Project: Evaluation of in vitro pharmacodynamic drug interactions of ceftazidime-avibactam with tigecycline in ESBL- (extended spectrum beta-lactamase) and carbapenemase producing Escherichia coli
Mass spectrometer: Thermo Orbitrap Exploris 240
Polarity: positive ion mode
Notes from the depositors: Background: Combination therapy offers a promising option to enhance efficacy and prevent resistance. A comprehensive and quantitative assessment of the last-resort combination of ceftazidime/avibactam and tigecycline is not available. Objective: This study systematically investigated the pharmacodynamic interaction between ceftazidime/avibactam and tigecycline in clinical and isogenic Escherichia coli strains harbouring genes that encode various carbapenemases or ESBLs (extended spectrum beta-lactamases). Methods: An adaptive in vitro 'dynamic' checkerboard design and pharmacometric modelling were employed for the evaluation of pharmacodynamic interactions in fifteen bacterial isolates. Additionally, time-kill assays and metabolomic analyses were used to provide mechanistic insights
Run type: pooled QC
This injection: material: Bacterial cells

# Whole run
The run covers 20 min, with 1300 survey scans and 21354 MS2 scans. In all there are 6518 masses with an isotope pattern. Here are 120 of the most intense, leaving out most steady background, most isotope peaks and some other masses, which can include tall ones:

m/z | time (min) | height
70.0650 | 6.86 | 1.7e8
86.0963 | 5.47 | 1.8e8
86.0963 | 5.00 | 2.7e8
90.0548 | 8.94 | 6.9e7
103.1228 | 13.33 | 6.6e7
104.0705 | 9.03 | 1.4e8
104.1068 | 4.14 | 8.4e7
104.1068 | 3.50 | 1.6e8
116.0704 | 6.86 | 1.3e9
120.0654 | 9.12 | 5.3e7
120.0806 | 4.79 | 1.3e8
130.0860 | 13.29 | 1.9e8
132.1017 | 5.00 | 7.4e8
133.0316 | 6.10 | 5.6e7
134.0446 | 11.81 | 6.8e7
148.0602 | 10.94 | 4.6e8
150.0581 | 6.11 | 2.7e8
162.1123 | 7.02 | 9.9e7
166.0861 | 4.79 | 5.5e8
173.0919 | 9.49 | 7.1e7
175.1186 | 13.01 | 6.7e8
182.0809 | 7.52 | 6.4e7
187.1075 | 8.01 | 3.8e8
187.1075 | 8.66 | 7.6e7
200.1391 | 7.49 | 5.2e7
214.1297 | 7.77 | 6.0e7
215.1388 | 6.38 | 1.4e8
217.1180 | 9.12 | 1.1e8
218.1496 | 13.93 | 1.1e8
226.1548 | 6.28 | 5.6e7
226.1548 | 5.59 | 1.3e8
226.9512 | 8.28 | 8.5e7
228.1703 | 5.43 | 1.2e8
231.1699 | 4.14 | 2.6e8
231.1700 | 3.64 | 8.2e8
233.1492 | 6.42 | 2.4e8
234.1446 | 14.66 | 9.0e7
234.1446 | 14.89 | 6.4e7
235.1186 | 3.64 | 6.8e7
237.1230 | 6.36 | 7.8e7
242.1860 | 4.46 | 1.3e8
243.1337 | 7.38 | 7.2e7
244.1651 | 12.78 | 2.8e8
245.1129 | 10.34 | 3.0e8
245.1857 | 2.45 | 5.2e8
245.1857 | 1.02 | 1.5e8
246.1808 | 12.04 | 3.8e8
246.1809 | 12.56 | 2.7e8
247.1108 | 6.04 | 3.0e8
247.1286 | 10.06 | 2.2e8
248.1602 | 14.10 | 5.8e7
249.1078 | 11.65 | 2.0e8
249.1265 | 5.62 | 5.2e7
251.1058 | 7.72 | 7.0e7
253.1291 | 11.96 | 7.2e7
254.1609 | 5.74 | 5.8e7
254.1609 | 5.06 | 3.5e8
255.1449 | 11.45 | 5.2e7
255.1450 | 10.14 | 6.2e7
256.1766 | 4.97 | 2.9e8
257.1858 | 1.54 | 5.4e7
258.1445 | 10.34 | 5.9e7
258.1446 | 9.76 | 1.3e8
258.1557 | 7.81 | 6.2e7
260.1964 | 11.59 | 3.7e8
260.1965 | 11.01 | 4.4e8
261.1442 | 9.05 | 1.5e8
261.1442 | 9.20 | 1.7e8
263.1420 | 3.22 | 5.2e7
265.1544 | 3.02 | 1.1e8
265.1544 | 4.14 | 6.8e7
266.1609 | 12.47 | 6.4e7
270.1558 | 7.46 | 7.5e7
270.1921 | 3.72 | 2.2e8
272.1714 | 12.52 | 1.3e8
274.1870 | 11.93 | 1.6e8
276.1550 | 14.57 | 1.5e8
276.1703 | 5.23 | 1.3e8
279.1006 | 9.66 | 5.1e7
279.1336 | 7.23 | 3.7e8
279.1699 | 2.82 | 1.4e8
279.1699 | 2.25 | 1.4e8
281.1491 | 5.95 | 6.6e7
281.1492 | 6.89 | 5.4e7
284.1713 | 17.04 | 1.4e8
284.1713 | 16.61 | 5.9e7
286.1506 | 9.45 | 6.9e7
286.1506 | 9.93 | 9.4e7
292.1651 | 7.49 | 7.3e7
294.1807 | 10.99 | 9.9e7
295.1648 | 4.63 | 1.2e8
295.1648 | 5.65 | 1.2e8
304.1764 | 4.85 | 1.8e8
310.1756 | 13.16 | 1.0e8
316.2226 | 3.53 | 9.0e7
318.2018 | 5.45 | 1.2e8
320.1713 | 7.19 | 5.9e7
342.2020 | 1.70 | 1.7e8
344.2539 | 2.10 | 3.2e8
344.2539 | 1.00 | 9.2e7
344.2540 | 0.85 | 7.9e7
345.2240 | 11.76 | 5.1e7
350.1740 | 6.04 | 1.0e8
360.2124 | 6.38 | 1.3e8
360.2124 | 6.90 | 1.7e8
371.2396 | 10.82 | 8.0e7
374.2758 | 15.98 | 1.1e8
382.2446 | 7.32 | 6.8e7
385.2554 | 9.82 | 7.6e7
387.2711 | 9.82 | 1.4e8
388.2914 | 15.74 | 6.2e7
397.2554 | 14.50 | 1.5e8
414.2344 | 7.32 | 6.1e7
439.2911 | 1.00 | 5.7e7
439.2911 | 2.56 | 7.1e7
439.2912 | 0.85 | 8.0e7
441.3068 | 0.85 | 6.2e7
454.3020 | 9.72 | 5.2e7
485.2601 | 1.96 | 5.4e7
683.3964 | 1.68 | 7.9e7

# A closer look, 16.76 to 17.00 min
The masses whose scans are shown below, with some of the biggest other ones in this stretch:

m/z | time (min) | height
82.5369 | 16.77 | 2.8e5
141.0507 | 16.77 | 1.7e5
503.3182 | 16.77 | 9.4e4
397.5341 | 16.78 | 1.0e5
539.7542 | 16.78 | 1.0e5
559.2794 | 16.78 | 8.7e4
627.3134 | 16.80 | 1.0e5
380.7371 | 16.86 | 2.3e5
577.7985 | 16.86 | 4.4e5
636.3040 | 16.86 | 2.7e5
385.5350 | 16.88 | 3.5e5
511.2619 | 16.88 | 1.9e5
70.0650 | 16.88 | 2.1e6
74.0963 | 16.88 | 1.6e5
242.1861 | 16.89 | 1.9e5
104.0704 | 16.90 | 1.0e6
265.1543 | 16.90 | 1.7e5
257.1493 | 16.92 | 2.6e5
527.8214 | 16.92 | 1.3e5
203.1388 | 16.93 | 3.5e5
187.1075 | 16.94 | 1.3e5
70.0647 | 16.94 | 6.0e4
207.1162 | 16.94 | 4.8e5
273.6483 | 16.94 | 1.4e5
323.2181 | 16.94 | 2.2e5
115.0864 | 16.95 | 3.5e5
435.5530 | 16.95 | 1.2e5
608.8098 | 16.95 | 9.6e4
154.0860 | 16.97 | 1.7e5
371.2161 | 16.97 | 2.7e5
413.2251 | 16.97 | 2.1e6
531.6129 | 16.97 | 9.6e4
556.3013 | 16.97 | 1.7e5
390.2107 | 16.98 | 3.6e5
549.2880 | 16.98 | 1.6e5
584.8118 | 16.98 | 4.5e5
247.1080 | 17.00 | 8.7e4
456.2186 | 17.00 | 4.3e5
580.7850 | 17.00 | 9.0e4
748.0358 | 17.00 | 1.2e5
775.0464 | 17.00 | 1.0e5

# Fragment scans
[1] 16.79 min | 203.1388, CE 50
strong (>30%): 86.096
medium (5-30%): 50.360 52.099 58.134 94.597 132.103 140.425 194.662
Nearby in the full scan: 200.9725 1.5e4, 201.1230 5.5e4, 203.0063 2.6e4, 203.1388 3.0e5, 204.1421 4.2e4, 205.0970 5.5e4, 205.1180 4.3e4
Ion C9H19N2O3+, likely [M+H]+ of C9H18N2O3; structure open. Much of the strong signal is not assigned to this ion.

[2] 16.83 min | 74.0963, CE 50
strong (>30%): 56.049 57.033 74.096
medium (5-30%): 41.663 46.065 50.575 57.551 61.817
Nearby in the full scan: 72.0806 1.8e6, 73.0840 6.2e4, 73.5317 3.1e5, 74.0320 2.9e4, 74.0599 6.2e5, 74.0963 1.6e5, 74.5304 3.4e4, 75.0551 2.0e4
Ion C4H12N+, likely [M+H]+ of C4H11N; structure open. The spectrum may be mixed.

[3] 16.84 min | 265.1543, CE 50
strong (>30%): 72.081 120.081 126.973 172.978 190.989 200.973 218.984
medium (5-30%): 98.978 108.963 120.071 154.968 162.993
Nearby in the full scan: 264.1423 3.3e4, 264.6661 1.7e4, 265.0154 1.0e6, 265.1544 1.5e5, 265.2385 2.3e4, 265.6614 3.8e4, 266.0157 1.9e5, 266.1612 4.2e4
Ion C14H21N2O3+, likely [M+H]+ of C14H20N2O3; structure open. Much of the strong signal is not assigned to this ion. The spectrum may be mixed.

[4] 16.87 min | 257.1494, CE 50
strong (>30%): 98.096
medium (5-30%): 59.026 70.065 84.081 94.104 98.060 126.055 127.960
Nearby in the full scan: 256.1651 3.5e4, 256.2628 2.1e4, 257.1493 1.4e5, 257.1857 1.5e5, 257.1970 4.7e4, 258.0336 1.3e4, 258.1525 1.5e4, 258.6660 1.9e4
Ion C12H21N2O4+, likely [M+H]+ of C12H20N2O4; structure open. The spectrum may be mixed.
Fragment ions: 70.065 C4H8N+; 84.081 C5H10N+; 98.060 C5H8NO+; 98.096 C6H12N+; 126.055 C6H8NO2+
Candidates for C12H20N2O4 [M+H]+, with the chance of each: CCC(C)C(NC(=O)CN1CCCC1=O)C(=O)O: 10%; CC(C)CC(NC(=O)C1CCCN1C=O)C(=O)O (in silico): 6%; CCC(C)C(NC(=O)C1CCCN1C=O)C(=O)O (in silico): 5%; CC(C)CC(NC(=O)CN1CCCC1=O)C(=O)O: 3%; none of these: 76%

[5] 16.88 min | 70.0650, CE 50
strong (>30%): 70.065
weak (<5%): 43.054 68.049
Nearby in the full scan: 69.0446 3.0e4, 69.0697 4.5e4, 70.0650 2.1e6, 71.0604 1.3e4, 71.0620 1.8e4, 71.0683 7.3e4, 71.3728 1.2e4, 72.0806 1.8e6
Ion formula C4H8N+; adduct and structure open.
Fragment ions: 43.054 C3H7+ loss of HCN; 70.065 C4H8N+ (precursor)

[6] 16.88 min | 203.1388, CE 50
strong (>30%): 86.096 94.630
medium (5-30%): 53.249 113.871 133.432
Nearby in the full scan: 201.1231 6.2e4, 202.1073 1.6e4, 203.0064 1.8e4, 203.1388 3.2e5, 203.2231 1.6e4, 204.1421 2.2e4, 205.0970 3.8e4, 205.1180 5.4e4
Ion formula C9H19N2O3+; adduct and structure open. This scan alone may not settle the call. Much of the strong signal is not assigned to this ion.

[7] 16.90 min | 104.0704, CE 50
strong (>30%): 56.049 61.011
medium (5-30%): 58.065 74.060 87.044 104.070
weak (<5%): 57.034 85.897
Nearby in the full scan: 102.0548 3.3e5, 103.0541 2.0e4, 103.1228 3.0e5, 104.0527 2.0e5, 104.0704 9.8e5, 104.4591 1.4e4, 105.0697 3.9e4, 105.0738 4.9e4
Ion C4H10NO2+, likely [M+H]+ of C4H9NO2; structure open.
Fragment ions: 56.049 C3H6N+ loss of CH4O2; 58.065 C3H8N+ loss of CH2O2; 74.060 C3H8NO+ loss of CH2O; 87.044 C4H7O2+ loss of NH3; 104.070 C4H10NO2+ (precursor)
Candidates for C4H9NO2 [M+H]+, with the chance of each: (3-aminooxetan-3-yl)methanol, NC1(CO)COC1: 11%; none of these: 89%

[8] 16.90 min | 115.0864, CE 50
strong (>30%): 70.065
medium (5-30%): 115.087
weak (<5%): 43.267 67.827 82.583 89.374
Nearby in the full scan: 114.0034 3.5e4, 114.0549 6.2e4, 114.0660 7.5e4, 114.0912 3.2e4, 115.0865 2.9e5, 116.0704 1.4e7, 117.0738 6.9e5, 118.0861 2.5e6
Ion formula C5H11N2O+; adduct and structure open. Likely class: Carboxylic acids and derivatives. This scan alone may not settle the call.
Fragment ions: 70.065 C4H8N+ loss of CH3NO; 115.087 C5H11N2O+ (precursor)

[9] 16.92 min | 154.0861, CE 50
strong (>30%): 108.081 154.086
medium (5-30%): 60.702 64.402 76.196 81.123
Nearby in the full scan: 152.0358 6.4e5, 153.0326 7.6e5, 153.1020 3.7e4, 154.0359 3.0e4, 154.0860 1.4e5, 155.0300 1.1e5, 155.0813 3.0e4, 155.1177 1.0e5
Ion formula C8H12NO2+; adduct and structure open. This scan alone may not settle the call.

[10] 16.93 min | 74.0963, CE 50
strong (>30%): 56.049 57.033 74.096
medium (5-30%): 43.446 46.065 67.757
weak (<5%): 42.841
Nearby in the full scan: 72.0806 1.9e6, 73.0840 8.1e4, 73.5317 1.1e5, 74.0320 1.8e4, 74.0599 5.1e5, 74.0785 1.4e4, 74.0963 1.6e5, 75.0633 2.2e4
Ion formula probably C4H12N+. The spectrum may be mixed.

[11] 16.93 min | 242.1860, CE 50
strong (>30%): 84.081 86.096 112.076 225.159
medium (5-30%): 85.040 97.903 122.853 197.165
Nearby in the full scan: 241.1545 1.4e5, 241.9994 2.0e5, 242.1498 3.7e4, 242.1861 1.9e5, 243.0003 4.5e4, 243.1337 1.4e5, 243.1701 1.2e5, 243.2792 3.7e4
Ion C12H24N3O2+, likely [M+H]+ of C12H23N3O2; structure open. The spectrum may be mixed.
Fragment ions: 84.081 C5H10N+; 85.040 C3H5N2O+; 86.096 C5H12N+; 112.076 C6H10NO+; 197.165 C11H21N2O+ loss of CH3NO; 225.159 C12H21N2O2+ loss of NH3

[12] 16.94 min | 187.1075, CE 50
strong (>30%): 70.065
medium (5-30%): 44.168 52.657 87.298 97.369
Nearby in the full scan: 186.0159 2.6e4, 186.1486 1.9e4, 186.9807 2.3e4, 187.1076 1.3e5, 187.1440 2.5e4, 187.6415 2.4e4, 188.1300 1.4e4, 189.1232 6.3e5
Ion C8H15N2O3+, likely [M+H]+ of C8H14N2O3; structure open. This scan alone may not settle the call.
Fragment ions: 70.065 C4H8N+
Candidates for C8H14N2O3 [M+H]+, with the chance of each: Alanyl-proline, CC(N)C(=O)N1CCCC1C(=O)O: 21%; H-pro-ala-oh, CC(NC(=O)C1CCCN1)C(=O)O: 3%; none of these: 76%

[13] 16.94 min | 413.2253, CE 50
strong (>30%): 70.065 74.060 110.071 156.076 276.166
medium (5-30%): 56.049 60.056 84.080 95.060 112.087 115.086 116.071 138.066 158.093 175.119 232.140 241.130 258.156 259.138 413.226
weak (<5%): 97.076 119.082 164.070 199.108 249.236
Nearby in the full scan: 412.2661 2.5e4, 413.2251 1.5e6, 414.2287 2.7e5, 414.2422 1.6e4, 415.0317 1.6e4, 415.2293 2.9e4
[M+H]+ of C16H28N8O5; a weak lead is CC(O)C(N)C(=O)NC(CCCN=C(N)N)C(=O)NC(Cc1cnc[nH]1)C(=O)O or something close to it.
Fragment ions: 56.049 C3H6N+; 70.065 C4H8N+; 74.060 C3H8NO+; 84.080 C5H10N+; 95.060 C5H7N2+; 97.076 C5H9N2+; 110.071 C5H8N3+; 112.087 C5H10N3+; 115.086 C5H11N2O+; 116.071 C5H10NO2+; 138.066 C6H8N3O+; 156.076 C6H10N3O2+; 158.093 C6H12N3O2+; 164.070 C9H10NO2+; 175.119 C6H15N4O2+; 199.108 C9H15N2O3+; 232.140 C8H18N5O3+; 241.130 C10H17N4O3+; 258.156 C10H20N5O3+; 276.166 C10H22N5O4+; 413.226 C16H29N8O5+ (precursor)

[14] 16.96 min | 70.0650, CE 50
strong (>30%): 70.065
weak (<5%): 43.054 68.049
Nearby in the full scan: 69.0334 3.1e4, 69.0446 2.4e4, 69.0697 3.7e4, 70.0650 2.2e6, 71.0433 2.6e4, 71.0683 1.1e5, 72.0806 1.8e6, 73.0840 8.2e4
Comes out with scan 13, which has this ion among its fragments, so it may be a piece broken off in the ion source. Without that clue: Ion formula C4H8N+; adduct and structure open.
Fragment ions: 43.054 C3H7+ loss of HCN; 70.065 C4H8N+ (precursor)

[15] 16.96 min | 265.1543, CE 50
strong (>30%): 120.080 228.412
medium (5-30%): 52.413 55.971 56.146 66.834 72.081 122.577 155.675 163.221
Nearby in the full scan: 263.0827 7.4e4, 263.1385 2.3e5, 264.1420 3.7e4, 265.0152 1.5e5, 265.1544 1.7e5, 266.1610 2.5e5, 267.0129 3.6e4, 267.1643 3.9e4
Ion formula probably C14H21N2O3+. Much of the strong signal is not assigned to this ion.

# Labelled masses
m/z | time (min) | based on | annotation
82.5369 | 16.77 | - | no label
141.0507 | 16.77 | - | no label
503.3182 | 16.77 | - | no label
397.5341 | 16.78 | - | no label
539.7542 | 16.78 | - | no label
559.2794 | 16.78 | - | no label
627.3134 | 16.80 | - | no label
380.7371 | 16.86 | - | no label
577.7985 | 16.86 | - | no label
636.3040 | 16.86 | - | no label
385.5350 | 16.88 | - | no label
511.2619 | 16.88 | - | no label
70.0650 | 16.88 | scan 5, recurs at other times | C4H8N+ (perhaps background, or a peak's tail)
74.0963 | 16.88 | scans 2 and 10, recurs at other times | probably C4H11N [M+H]+ (the spectrum may be mixed) (perhaps background, or a peak's tail)
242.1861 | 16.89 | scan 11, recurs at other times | probably C12H23N3O2 [M+H]+ (the spectrum may be mixed) (perhaps background, or a peak's tail)
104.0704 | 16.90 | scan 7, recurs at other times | probably C4H9NO2 [M+H]+ (perhaps background, or a peak's tail)
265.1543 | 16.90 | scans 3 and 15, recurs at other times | probably C14H20N2O3 [M+H]+ (the spectrum may be mixed) (perhaps background, or a peak's tail)
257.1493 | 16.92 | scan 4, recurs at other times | probably C12H20N2O4 [M+H]+ (the spectrum may be mixed) (perhaps background, or a peak's tail)
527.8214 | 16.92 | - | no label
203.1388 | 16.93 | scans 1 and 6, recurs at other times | probably C9H18N2O3 [M+H]+ (the spectrum may be mixed) (perhaps background, or a peak's tail)
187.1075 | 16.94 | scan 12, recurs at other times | probably C8H14N2O3 [M+H]+ (perhaps background, or a peak's tail)
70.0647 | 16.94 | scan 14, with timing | C4H8N+, probably an in-source fragment of the molecule that gives 413.2251 (C16H28N8O5)
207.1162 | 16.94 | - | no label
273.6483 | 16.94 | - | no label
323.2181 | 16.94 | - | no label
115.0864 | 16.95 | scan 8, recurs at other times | probably C5H11N2O+ (perhaps background, or a peak's tail)
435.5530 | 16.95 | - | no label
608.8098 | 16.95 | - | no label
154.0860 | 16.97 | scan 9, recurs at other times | probably C8H12NO2+ (perhaps background, or a peak's tail)
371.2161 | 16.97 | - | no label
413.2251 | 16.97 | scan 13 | tentatively CC(O)C(N)C(=O)NC(CCCN=C(N)N)C(=O)NC(Cc1cnc[nH]1)C(=O)O or an isomer, C16H28N8O5 [M+H]+
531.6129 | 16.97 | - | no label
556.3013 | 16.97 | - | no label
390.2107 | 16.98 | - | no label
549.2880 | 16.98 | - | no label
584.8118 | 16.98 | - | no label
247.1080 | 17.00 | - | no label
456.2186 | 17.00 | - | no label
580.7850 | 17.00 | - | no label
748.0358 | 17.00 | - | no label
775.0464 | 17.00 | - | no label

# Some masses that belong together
- At 16.97 min, 2 masses probably come from one molecule, tentatively CC(O)C(N)C(=O)NC(CCCN=C(N)N)C(=O)NC(Cc1cnc[nH]1)C(=O)O or an isomer (C16H28N8O5): 413.2251 [M+H]+ and 70.0647 fragment.